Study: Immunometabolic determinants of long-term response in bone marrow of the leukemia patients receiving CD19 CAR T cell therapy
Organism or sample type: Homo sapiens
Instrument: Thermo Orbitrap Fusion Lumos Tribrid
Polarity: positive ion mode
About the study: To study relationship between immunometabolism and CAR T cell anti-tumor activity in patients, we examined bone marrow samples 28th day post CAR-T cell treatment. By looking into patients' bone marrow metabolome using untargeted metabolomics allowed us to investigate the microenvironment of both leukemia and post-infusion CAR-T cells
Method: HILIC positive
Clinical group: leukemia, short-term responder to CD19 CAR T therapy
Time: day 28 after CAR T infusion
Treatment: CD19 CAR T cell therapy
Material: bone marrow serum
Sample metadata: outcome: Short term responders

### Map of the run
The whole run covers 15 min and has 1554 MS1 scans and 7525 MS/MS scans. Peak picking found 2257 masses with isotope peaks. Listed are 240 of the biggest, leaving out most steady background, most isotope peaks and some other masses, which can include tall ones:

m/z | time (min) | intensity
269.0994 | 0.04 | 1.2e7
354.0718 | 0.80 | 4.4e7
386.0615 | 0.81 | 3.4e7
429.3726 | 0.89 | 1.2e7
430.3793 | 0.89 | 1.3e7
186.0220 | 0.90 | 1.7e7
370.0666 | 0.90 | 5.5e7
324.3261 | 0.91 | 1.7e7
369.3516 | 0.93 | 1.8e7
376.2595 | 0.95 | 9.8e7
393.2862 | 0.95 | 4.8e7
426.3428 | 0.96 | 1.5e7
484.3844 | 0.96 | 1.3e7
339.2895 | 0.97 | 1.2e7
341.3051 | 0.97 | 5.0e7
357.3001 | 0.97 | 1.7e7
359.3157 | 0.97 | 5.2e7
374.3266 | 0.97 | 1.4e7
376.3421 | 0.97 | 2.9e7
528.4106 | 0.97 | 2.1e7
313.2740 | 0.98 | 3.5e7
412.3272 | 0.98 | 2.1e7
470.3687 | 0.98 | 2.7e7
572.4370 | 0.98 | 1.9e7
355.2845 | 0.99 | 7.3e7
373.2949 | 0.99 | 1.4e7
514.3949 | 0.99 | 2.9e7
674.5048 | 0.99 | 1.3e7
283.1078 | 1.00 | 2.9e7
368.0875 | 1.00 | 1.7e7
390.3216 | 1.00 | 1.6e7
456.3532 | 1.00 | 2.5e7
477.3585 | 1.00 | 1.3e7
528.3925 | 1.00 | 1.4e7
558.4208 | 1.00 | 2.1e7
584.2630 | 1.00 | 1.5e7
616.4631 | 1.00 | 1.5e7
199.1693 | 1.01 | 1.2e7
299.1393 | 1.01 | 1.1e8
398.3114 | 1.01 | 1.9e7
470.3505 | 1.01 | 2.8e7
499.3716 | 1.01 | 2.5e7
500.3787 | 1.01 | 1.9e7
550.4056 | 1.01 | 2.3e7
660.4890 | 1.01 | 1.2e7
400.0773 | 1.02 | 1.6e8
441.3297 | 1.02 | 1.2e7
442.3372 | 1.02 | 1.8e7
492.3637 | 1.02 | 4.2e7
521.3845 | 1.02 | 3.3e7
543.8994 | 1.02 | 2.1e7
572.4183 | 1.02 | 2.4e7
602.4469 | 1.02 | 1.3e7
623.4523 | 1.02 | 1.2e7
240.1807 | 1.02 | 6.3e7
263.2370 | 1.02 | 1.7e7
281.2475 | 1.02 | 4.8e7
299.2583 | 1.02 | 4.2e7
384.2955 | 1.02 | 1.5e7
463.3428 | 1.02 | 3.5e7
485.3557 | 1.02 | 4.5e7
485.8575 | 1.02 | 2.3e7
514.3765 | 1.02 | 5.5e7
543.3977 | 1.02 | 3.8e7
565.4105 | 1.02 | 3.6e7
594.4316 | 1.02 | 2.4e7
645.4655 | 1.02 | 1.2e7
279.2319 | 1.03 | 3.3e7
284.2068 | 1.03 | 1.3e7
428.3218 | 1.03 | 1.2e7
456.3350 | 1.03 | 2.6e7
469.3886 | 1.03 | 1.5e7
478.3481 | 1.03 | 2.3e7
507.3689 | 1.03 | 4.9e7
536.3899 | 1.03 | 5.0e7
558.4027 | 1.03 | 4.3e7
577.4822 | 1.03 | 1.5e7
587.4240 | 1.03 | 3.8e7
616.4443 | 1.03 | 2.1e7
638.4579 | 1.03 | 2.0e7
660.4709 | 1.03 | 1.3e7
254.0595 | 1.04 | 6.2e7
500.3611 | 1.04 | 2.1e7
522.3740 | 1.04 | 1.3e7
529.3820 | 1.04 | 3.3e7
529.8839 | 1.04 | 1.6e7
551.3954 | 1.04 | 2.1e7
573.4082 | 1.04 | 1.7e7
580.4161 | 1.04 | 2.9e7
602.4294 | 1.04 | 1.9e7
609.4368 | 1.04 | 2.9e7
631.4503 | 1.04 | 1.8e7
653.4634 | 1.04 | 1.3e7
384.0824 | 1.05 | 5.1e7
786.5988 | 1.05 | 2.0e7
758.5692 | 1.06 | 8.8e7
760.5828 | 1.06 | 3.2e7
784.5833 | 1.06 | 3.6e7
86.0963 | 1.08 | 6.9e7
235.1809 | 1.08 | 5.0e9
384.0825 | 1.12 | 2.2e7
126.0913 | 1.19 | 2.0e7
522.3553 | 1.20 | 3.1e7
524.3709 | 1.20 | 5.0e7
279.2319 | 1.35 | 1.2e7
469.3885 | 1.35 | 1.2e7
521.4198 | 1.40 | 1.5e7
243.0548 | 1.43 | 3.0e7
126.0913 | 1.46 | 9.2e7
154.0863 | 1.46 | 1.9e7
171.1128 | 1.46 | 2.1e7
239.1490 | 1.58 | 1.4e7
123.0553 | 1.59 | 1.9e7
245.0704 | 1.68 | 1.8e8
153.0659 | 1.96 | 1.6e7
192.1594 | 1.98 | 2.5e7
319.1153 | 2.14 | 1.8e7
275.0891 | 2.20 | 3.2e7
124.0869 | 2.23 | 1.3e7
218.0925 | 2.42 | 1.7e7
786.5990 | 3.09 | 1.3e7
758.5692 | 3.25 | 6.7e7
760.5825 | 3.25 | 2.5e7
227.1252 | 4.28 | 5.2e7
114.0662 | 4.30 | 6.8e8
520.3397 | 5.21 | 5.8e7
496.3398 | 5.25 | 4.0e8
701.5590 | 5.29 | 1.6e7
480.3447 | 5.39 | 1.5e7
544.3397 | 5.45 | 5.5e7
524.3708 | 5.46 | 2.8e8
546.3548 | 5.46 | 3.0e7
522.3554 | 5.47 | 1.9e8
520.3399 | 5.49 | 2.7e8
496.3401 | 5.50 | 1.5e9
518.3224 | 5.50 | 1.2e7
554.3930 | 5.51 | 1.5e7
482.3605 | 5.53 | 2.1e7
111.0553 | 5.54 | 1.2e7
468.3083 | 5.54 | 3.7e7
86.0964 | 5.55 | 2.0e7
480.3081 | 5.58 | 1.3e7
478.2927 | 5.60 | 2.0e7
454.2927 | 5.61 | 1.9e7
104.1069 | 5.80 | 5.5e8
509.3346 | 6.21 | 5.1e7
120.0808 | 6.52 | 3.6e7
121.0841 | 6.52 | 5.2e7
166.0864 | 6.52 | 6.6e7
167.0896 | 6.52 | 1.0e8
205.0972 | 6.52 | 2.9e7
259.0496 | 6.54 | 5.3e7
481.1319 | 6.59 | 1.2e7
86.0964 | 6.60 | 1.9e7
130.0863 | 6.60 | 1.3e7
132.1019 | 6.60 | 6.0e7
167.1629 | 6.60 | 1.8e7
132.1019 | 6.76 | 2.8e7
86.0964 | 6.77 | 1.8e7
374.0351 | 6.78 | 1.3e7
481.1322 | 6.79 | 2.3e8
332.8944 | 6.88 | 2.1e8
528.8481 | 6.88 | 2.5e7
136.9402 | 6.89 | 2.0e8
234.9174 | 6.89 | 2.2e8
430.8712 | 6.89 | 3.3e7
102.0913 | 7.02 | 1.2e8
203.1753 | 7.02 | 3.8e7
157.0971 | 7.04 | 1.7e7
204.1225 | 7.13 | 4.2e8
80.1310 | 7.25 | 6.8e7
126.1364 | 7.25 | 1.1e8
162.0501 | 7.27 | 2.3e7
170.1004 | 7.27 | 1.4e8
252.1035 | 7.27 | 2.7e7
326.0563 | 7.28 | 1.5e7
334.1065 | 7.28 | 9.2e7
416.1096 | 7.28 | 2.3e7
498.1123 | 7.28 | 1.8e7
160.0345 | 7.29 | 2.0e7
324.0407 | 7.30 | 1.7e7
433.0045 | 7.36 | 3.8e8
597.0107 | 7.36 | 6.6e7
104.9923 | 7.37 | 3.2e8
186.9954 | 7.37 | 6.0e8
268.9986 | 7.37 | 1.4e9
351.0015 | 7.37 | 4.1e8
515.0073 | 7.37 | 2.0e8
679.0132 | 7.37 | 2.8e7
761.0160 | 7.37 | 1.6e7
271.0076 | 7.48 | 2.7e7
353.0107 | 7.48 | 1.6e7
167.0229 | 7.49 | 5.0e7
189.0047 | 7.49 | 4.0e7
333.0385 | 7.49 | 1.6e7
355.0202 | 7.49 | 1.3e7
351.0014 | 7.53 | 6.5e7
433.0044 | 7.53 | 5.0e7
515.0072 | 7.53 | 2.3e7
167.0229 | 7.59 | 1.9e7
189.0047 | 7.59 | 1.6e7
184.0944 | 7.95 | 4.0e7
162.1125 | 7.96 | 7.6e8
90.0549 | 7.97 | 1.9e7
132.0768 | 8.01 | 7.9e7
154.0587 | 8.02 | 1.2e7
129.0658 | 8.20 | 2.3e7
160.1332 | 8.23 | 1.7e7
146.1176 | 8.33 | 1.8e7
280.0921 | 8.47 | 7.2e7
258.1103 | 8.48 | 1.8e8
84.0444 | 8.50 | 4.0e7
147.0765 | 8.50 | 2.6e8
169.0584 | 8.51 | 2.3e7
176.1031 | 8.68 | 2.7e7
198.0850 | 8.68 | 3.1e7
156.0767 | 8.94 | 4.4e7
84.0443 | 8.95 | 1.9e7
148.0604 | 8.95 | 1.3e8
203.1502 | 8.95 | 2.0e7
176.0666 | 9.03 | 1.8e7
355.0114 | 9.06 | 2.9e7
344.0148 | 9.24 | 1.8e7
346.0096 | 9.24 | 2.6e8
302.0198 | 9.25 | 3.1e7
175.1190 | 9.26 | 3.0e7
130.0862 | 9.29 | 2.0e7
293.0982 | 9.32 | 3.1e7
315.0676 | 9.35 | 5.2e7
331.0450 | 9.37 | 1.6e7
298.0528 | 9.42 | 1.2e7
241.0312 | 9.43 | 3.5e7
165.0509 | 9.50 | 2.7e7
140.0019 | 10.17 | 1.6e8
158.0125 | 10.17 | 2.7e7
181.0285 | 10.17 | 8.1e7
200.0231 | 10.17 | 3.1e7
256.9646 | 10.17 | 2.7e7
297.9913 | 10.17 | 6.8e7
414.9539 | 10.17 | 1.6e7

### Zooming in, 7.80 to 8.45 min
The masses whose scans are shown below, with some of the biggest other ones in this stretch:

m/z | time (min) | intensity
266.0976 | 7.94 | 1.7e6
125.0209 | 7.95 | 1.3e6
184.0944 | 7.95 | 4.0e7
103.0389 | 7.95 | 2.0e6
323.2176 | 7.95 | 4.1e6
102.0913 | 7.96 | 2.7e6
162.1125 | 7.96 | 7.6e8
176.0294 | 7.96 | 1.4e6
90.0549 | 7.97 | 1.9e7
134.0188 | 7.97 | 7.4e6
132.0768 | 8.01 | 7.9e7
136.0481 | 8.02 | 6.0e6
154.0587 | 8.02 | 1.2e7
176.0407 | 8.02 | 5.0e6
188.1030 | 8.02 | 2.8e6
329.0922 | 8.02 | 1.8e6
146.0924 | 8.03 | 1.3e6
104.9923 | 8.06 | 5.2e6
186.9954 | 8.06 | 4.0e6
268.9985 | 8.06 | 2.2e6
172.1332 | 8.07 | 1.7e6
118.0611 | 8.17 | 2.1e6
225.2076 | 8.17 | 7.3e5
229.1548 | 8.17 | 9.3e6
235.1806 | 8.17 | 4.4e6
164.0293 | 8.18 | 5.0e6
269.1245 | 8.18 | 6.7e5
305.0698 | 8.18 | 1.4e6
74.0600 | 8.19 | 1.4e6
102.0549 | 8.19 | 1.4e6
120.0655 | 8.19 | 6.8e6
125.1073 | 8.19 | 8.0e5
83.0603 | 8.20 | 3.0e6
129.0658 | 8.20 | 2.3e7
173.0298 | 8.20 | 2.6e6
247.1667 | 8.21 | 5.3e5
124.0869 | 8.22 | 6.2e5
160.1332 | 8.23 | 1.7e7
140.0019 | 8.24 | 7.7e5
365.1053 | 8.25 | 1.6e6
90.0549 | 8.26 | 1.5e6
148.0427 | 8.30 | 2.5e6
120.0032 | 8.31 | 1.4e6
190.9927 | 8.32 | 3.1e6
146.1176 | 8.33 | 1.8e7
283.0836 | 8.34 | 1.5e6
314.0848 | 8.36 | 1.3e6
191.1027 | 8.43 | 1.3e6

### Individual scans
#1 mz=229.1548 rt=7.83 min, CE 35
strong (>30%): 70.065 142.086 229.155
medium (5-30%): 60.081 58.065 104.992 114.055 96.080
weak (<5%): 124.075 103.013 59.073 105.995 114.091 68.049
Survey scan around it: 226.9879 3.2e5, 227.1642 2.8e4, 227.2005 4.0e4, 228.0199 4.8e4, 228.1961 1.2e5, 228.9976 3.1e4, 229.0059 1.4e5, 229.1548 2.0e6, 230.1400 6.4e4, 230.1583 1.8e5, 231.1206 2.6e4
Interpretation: Ion formula C11H21N2O3+; adduct and structure open. Class: Carboxylic acids and derivatives.
Fragment ions: 58.065 C3H8N+; 60.081 C3H10N+; 70.065 C4H8N+; 96.080 C6H10N+; 103.013 C2H3N2O3+; 114.055 C5H8NO2+; 124.075 C7H10NO+; 142.086 C7H12NO2+; 229.155 precursor

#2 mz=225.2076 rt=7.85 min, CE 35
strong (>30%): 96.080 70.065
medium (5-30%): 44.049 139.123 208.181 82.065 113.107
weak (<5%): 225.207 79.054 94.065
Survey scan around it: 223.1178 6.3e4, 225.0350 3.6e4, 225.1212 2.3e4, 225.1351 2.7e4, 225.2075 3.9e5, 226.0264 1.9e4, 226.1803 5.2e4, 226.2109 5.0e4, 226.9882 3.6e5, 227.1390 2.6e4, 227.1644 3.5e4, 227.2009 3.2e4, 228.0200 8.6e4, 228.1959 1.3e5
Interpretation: Likely formula C12H24N4 ([M+H]+, ion C12H25N4+).
Fragment ions: 44.049 C2H6N+; 70.065 C4H8N+; 82.065 C5H8N+; 96.080 C6H10N+; 113.107 C6H13N2+; 139.123 C8H15N2+; 208.181 C12H22N3+; 225.207 precursor
Ranked candidates for C12H24N4 [M+H]+: CC1CC2NC(C)NC3NC(C)CC(N1)C23, p=0.16; 5,12-dimethyl-1,4,8,11-tetrazacyclotetradeca-4,11-diene, CC1=NCCNCCC(C)=NCCNCC1, p=0.08; CC1CC2NC(C)CC3NC(C)CC(N1)N32, p=0.07; other, p=0.69

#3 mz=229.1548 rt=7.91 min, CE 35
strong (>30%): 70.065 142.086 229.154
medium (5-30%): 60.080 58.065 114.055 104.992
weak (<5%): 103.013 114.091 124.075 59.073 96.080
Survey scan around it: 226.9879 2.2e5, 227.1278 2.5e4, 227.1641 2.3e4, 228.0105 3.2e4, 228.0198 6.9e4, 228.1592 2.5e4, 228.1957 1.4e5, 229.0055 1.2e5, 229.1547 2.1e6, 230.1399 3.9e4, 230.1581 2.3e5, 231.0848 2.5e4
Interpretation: Ion formula C11H21N2O3+; adduct and structure open. Class: Carboxylic acids and derivatives.
Fragment ions: 58.065 C3H8N+; 60.080 C3H10N+; 70.065 C4H8N+; 103.013 C2H3N2O3+; 114.055 C5H8NO2+; 114.091 C6H12NO+; 124.075 C7H10NO+; 142.086 C7H12NO2+; 229.154 precursor

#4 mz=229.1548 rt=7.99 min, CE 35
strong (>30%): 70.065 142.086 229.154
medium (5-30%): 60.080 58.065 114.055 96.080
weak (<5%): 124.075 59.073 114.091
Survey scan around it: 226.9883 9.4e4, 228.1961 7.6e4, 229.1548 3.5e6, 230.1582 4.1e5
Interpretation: Ion formula C11H21N2O3+; adduct and structure open. Class: Carboxylic acids and derivatives.
Fragment ions: 58.065 C3H8N+; 60.080 C3H10N+; 70.065 C4H8N+; 96.080 C6H10N+; 114.055 C5H8NO2+; 124.075 C7H10NO+; 142.086 C7H12NO2+; 229.154 precursor

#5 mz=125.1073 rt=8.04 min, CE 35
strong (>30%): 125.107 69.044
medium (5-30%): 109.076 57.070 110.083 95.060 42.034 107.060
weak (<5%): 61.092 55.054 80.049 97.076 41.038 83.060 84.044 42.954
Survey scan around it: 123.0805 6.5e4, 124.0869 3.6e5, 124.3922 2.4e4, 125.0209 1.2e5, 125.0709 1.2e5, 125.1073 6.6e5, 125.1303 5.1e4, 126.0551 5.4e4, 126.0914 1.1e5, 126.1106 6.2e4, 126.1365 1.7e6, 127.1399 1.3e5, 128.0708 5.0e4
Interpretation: Ion formula C7H13N2+; adduct and structure open. Class: Azoles.
Fragment ions: 41.038 C3H5+; 42.034 C2H4N+; 55.054 C4H7+; 57.070 C4H9+; 69.044 C3H5N2+; 80.049 C5H6N+; 83.060 C4H7N2+; 95.060 C5H7N2+; 97.076 C5H9N2+; 109.076 C6H9N2+; 125.107 precursor

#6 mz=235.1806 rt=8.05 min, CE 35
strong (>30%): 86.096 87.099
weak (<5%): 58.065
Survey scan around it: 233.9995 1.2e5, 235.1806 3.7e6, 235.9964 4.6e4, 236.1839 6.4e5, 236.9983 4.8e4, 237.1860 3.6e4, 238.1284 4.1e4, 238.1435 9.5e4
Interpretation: Likely formula C14H22N2O ([M+H]+, ion C14H23N2O+). Class: Benzene and substituted derivatives.
Fragment ions: 58.065 C3H8N+; 86.096 C5H12N+

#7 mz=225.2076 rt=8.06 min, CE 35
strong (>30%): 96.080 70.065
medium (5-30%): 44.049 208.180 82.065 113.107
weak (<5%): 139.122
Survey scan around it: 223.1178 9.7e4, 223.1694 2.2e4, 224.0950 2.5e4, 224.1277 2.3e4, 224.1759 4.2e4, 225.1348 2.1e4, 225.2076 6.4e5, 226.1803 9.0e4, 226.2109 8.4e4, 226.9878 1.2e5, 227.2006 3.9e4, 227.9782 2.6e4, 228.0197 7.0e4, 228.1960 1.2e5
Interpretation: Likely formula C12H24N4 ([M+H]+, ion C12H25N4+).
Fragment ions: 44.049 C2H6N+; 70.065 C4H8N+; 82.065 C5H8N+; 96.080 C6H10N+; 113.107 C6H13N2+; 139.122 C8H15N2+; 208.180 C12H22N3+
Ranked candidates for C12H24N4 [M+H]+: CC1CC2NC(C)NC3NC(C)CC(N1)C23, p=0.16; 5,12-dimethyl-1,4,8,11-tetrazacyclotetradeca-4,11-diene, CC1=NCCNCCC(C)=NCCNCC1, p=0.08; CC1CC2NC(C)CC3NC(C)CC(N1)N32, p=0.07; other, p=0.69

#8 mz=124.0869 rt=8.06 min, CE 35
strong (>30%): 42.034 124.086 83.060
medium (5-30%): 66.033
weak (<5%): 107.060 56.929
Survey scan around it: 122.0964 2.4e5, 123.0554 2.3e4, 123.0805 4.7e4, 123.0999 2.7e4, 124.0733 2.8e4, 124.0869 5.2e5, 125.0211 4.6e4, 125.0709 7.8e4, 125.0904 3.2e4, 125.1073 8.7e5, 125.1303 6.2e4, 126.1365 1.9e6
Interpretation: Ion formula C6H10N3+; adduct and structure open.
Fragment ions: 42.034 C2H4N+; 66.033 C4H4N+; 83.060 C4H7N2+; 107.060 C6H7N2+; 124.086 precursor

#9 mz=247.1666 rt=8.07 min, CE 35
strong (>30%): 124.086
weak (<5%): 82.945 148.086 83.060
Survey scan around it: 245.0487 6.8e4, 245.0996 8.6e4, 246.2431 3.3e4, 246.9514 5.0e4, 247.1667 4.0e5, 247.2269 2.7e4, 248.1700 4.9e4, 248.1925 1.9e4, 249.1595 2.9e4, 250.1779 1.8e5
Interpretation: Ion formula C12H19N6+; adduct and structure open.
Fragment ions: 124.086 C6H10N3+; 148.086 C8H10N3+

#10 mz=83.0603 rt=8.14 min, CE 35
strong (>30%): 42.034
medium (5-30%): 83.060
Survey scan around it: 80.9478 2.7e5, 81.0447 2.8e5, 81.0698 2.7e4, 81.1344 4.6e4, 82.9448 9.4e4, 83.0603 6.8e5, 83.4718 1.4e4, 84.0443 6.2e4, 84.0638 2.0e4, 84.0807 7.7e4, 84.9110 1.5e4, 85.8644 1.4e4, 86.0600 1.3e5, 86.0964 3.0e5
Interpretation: Ion formula C4H7N2+; adduct and structure open.
Fragment ions: 42.034 C2H4N+; 83.060 precursor

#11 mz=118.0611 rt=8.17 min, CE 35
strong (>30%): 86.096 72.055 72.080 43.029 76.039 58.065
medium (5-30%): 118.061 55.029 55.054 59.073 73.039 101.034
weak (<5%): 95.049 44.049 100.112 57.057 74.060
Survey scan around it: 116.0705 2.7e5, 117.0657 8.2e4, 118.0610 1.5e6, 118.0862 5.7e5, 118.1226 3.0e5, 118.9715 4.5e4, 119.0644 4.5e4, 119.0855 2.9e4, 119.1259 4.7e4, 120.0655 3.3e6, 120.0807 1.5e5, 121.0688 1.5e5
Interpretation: Likely formula C3H7N3O2 ([M+H]+, ion C3H8N3O2+). Class: Carboxylic acids and derivatives.
Fragment ions: 44.049 C2H6N+; 55.029 C2H3N2+; 73.039 C2H5N2O+; 76.039 C2H6NO2+; 101.034 C3H5N2O2+; 118.061 precursor

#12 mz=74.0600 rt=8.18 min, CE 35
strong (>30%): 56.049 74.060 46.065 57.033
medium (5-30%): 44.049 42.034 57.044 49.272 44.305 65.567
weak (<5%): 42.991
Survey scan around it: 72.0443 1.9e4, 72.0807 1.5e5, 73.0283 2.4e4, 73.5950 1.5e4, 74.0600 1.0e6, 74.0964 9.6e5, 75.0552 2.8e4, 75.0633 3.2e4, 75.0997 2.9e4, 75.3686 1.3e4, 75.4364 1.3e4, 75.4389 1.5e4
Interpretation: Likely formula C3H7NO ([M+H]+, ion C3H8NO+).
Fragment ions: 42.034 C2H4N+; 44.049 C2H6N+; 46.065 C2H8N+; 56.049 C3H6N+; 57.033 C3H5O+; 74.060 precursor
Ranked candidates for C3H7NO [M+H]+: Aminoacetone, CC(=O)CN, p=0.15; Propanamide, CCC(N)=O, p=0.09; 2-aminoprop-2-en-1-ol, C=C(N)CO, p=0.03; other, p=0.73

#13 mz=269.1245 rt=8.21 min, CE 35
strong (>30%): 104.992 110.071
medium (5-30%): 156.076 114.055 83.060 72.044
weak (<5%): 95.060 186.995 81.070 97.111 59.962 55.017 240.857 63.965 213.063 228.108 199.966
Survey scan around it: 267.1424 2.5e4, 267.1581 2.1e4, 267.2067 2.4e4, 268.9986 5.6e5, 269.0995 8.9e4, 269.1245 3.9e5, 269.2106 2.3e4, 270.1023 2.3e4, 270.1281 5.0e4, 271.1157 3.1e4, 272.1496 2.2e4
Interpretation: [M+H]+ of C11H16N4O4; best candidate, uncertain: N-Acetyl-L-carnosine, CC(=O)NCCC(=O)NC(Cc1cnc[nH]1)C(=O)O. The spectrum may be mixed.
Fragment ions: 72.044 C3H6NO+; 83.060 C4H7N2+; 95.060 C5H7N2+; 110.071 C5H8N3+; 114.055 C5H8NO2+; 156.076 C6H10N3O2+
Ranked candidates for C11H16N4O4 [M+H]+: N-Acetyl-L-carnosine, CC(=O)NCCC(=O)NC(Cc1cnc[nH]1)C(=O)O, p=0.56; other, p=0.44

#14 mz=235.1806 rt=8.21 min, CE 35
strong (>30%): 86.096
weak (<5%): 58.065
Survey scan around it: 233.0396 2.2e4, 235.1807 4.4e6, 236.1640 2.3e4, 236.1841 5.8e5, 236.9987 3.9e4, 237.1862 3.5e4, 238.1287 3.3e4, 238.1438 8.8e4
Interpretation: Likely formula C14H22N2O ([M+H]+, ion C14H23N2O+).
Fragment ions: 58.065 C3H8N+; 86.096 C5H12N+

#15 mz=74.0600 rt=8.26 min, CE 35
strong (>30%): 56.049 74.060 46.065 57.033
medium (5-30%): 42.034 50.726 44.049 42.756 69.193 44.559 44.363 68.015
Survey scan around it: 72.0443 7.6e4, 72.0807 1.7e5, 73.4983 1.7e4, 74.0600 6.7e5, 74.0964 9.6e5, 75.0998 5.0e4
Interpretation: Likely formula C3H7NO ([M+H]+, ion C3H8NO+). The spectrum may be mixed.
Fragment ions: 42.034 C2H4N+; 44.049 C2H6N+; 46.065 C2H8N+; 56.049 C3H6N+; 57.033 C3H5O+; 74.060 precursor
Ranked candidates for C3H7NO [M+H]+: Aminoacetone, CC(=O)CN, p=0.15; Propanamide, CCC(N)=O, p=0.09; 2-aminoprop-2-en-1-ol, C=C(N)CO, p=0.03; other, p=0.73

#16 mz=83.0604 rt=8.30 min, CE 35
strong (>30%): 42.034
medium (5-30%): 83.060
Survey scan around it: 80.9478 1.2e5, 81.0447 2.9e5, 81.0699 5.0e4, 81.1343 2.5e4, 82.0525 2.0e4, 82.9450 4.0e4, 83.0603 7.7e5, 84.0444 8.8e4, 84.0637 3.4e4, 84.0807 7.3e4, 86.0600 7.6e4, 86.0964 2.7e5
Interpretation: Ion formula C4H7N2+; adduct and structure open.
Fragment ions: 42.034 C2H4N+; 83.060 precursor

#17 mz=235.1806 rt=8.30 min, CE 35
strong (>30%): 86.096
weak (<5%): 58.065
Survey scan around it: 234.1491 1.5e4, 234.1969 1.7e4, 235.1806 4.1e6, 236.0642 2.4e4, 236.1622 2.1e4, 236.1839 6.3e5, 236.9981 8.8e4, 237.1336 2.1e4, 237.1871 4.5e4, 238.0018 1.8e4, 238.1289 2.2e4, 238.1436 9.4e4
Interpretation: Likely formula C14H22N2O ([M+H]+, ion C14H23N2O+).
Fragment ions: 86.096 C5H12N+

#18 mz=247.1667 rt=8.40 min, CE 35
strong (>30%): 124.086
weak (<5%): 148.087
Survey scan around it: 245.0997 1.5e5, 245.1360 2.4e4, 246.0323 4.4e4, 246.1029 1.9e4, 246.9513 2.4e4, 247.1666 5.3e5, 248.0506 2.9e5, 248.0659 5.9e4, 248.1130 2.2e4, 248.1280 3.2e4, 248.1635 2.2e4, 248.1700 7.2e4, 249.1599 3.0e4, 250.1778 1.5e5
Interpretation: Best ion formula, uncertain: C12H19N6+.
Fragment ions: 124.086 C6H10N3+

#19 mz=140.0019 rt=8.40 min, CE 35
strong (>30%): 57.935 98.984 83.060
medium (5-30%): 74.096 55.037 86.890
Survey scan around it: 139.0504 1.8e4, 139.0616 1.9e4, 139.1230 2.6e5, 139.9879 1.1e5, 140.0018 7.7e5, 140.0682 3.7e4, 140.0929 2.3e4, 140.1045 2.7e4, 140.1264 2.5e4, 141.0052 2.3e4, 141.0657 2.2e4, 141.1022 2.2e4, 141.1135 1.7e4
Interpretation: Reads as inorganic or metal-containing ion.

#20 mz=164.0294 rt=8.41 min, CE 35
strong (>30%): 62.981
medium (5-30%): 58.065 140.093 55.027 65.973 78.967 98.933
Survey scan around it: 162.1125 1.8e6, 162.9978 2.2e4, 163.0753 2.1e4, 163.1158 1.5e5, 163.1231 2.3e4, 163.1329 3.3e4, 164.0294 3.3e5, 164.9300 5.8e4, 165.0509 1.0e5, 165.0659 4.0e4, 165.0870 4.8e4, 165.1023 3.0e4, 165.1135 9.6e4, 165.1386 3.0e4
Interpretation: Reads as inorganic or metal-containing ion.

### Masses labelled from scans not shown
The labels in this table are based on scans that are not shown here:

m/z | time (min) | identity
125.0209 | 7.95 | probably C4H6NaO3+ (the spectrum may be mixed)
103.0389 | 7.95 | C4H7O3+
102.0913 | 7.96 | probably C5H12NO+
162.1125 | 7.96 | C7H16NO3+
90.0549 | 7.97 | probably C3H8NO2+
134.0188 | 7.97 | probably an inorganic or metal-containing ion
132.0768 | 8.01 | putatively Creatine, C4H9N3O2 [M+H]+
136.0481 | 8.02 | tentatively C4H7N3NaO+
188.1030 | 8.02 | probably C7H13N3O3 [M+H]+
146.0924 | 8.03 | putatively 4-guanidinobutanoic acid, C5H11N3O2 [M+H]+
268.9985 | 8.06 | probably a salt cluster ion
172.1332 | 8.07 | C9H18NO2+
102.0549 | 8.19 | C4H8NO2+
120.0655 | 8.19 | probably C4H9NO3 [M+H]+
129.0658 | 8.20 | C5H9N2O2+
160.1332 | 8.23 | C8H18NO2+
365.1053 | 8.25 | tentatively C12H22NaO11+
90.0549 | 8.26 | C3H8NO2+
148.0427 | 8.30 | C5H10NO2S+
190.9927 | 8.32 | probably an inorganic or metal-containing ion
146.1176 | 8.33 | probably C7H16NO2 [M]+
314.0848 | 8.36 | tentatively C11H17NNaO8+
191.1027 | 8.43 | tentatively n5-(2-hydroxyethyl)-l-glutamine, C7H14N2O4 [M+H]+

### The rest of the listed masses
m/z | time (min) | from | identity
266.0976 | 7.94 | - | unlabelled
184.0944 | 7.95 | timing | probably [M+Na]+ of the molecule that gives 162.1125 (C7H15NO3)
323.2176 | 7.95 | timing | probably [2M+H]+ of the molecule that gives 162.1125 (C7H15NO3)
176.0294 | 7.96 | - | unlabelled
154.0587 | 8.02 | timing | probably [M+Na]+ of the molecule that gives 132.0768 (putatively Creatine)
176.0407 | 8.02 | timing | probably [M+2Na-H]+ of the molecule that gives 132.0768 (putatively Creatine)
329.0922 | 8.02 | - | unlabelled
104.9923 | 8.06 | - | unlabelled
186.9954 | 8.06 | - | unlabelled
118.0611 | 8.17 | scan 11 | probably C3H7N3O2 [M+H]+
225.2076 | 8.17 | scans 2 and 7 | probably C12H24N4 [M+H]+
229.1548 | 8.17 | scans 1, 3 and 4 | C11H21N2O3+
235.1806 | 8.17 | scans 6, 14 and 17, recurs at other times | probably C14H22N2O [M+H]+ (perhaps background, or a peak's tail)
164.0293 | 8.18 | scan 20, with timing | probably [M+2Na-H]+ of the molecule that gives 120.0655 (C4H9NO3)
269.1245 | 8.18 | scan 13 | tentatively N-Acetyl-L-carnosine, C11H16N4O4 [M+H]+ (the spectrum may be mixed)
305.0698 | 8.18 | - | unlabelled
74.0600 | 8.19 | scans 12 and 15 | probably C3H7NO [M+H]+
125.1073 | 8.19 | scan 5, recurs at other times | C7H13N2+ (perhaps background, or a peak's tail)
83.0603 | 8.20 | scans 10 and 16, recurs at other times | C4H7N2+ (perhaps background, or a peak's tail)
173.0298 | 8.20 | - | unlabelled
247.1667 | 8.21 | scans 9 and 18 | C12H19N6+
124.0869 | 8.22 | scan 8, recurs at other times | C6H10N3+ (perhaps background, or a peak's tail)
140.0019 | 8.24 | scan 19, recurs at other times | probably an inorganic or metal-containing ion (perhaps background, or a peak's tail)
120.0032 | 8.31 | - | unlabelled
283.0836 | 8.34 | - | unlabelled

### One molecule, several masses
- At 7.96 min, 3 masses probably come from one molecule, C7H15NO3: 162.1125 [M+H]+, 184.0944 [M+Na]+ and 323.2176 [2M+H]+.
- At 8.01 min, 3 masses probably come from one molecule, putatively Creatine (C4H9N3O2): 132.0768 [M+H]+, 154.0587 [M+Na]+ and 176.0407 [M+2Na-H]+.
- At 8.19 min, 2 masses probably come from one molecule, C4H9NO3: 120.0655 [M+H]+ and 164.0293 [M+2Na-H]+.